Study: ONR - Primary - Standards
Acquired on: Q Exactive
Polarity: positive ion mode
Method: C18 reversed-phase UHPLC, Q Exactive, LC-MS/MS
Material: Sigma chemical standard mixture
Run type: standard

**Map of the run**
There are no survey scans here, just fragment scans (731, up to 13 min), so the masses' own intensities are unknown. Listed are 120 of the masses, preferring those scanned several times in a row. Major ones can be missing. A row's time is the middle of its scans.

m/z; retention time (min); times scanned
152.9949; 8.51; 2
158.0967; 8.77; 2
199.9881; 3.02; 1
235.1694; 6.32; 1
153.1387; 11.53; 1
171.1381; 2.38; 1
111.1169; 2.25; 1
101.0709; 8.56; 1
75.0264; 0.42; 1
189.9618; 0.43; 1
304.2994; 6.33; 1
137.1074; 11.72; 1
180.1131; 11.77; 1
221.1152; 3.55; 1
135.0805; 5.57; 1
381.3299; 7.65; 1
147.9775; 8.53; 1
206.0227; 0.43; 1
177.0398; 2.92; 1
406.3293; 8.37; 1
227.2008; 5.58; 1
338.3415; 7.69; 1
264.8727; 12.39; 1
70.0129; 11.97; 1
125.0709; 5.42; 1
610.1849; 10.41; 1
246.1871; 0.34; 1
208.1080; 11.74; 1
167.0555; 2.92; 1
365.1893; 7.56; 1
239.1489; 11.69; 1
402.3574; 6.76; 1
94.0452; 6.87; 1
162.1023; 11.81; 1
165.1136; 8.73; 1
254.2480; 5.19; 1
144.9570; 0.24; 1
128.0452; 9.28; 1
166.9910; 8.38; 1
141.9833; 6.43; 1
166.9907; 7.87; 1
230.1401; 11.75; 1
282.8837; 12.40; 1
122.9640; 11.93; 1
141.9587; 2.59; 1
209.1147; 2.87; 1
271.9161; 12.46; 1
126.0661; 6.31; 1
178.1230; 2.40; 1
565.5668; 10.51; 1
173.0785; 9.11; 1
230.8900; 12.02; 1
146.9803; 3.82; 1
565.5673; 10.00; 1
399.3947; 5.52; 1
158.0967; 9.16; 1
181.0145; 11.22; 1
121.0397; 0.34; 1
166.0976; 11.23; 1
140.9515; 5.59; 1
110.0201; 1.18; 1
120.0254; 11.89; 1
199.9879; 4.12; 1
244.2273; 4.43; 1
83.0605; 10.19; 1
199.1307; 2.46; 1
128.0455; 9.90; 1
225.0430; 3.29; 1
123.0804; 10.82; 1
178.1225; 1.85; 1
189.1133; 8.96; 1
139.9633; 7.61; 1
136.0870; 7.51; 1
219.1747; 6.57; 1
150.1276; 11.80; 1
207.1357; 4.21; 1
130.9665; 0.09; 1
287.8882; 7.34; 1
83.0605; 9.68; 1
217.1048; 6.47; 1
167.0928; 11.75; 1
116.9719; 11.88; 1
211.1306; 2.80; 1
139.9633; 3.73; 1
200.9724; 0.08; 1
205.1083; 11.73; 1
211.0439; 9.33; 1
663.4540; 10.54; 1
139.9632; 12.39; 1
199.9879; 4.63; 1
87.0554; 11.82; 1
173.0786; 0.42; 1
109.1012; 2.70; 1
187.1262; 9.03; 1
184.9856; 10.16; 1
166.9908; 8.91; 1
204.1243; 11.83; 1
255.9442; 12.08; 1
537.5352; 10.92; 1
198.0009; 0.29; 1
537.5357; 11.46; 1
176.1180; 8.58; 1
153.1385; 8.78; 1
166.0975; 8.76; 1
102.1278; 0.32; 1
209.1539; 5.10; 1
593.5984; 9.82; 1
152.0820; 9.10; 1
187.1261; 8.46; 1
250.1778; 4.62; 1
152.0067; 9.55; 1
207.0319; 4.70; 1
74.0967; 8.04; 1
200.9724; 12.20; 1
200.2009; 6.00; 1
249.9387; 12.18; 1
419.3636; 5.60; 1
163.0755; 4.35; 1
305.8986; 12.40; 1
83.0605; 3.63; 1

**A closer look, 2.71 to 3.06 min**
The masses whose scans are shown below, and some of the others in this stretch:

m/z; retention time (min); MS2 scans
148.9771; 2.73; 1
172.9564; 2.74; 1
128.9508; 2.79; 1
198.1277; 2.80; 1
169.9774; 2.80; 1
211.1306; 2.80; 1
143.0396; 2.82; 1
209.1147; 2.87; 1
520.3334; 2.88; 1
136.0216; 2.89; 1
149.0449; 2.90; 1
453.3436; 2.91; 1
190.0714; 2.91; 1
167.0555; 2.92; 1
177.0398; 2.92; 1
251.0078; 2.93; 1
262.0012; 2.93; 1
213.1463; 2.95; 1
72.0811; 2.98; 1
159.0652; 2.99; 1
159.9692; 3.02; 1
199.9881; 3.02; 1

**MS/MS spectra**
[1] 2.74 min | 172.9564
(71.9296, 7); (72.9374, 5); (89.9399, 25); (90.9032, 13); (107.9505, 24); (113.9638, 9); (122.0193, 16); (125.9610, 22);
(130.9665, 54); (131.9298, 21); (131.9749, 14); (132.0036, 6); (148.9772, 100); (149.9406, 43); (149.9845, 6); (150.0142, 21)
Likely inorganic or metal-containing ion.

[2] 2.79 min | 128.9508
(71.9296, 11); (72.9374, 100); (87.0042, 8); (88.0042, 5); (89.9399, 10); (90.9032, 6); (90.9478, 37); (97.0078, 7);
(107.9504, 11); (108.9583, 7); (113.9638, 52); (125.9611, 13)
Likely inorganic or metal-containing ion.

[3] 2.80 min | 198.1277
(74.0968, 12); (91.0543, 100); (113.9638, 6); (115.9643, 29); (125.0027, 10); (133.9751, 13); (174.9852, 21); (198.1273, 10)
Ion formula C14H16N+; adduct and structure open. Likely class: Benzene and substituted derivatives. This scan alone may not settle the call.
Peaks:
  198.1273 = C14H16N+ precursor
  91.0543 = C7H7+

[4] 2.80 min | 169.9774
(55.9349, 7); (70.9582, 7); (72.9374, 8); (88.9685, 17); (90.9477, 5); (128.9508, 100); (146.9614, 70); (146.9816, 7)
Likely inorganic or metal-containing ion.

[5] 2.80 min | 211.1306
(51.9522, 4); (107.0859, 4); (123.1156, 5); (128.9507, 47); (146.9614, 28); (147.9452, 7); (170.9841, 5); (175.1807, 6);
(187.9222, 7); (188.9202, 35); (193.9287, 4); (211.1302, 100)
Likely inorganic or metal-containing ion. This scan alone may not settle the call.

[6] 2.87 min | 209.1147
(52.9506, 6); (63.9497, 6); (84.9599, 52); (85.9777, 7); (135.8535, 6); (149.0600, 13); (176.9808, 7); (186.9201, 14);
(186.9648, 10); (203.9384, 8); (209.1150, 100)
Tentative composition C10H18NaO3+. This spectrum alone may not be enough to confirm it.

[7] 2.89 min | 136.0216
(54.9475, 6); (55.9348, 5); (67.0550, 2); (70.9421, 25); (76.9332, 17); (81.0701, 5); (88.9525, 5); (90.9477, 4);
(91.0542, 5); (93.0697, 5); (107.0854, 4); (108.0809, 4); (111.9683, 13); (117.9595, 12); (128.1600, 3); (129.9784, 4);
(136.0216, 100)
Likely inorganic or metal-containing ion.

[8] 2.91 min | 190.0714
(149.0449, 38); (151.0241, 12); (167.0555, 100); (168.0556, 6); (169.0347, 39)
Likely siloxane background ion.

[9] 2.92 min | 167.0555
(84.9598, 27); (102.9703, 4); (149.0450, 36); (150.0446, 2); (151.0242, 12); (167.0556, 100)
Losses from the precursor: H2O to 149.0450. No formula scored well. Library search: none.

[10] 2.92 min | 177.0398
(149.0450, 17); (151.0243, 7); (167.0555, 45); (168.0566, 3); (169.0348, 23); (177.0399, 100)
Likely siloxane background ion.

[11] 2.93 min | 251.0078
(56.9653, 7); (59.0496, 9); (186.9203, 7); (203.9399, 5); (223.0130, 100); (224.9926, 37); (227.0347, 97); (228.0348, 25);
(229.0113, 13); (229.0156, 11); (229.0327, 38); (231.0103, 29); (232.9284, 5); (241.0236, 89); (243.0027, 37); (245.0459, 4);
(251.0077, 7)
Losses from the precursor: CO to 223.0130. No formula scored well. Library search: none.

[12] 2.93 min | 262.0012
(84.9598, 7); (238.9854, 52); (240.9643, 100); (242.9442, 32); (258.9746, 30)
Likely inorganic or metal-containing ion.

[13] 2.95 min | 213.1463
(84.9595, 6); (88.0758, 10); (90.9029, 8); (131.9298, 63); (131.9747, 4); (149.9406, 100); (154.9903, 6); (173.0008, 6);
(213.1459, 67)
Likely inorganic or metal-containing ion.

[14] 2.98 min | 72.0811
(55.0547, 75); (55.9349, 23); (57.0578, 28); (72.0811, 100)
Likely formula C4H9N ([M+H]+, ion C4H10N+).
Peaks:
  72.0811 = C4H10N+ precursor
  55.0547 = C4H7+ loss of NH3
Structure candidates, most likely first:
  0.38 Pyrrolidine, C1CCNC1 as [M+H]+
  0.05 1-amino-2-methylpropan-2-ol, CC(C)(O)CN as [M+H-H2O]+
  0.57 something else

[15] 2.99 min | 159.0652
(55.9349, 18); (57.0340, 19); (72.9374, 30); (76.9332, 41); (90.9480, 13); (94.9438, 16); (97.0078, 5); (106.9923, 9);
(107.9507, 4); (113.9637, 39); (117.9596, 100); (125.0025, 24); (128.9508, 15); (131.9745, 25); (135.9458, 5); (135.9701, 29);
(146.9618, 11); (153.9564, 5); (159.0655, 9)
Tentative composition C7H11O4+. This scan alone may not settle the call. Much of the strong signal is not assigned to this ion.

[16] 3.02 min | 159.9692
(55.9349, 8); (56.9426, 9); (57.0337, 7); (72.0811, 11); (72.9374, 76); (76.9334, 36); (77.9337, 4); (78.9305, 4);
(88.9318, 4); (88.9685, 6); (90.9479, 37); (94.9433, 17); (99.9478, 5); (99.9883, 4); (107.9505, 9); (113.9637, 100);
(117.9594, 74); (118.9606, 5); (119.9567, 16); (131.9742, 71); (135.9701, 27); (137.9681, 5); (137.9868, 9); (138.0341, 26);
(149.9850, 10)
Likely inorganic or metal-containing ion.

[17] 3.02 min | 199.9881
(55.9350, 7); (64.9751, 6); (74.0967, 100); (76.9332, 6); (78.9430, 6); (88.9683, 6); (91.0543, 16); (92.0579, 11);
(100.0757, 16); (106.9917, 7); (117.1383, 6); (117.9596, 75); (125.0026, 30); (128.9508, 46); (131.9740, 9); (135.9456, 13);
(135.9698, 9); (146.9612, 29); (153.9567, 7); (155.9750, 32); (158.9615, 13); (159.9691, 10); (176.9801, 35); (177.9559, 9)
Likely inorganic or metal-containing ion.

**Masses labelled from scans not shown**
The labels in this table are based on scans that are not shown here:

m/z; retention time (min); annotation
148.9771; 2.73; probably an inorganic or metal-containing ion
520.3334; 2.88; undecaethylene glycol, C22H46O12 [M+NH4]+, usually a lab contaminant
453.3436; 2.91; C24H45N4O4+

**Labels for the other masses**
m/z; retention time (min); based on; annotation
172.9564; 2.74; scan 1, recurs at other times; probably an inorganic or metal-containing ion (perhaps background, or a peak's tail)
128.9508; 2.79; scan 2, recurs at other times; probably an inorganic or metal-containing ion (perhaps background, or a peak's tail)
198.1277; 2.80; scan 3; probably C14H16N+
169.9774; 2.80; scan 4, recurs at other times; probably an inorganic or metal-containing ion (perhaps background, or a peak's tail)
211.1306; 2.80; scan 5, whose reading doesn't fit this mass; unassigned
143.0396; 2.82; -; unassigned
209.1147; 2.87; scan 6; tentatively C10H18NaO3+
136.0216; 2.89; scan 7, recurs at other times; probably an inorganic or metal-containing ion (perhaps background, or a peak's tail)
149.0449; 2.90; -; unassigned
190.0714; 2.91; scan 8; probably a siloxane background ion
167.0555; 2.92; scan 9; unassigned
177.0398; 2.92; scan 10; probably a siloxane background ion
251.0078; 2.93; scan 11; unassigned
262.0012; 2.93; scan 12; probably an inorganic or metal-containing ion
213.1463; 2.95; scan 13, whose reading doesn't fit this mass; unassigned
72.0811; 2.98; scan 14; probably C4H9N [M+H]+
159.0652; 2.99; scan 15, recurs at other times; tentatively C7H11O4+ (the spectrum may be mixed) (perhaps background, or a peak's tail)
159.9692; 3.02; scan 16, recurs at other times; probably an inorganic or metal-containing ion (perhaps background, or a peak's tail)
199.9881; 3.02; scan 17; probably an inorganic or metal-containing ion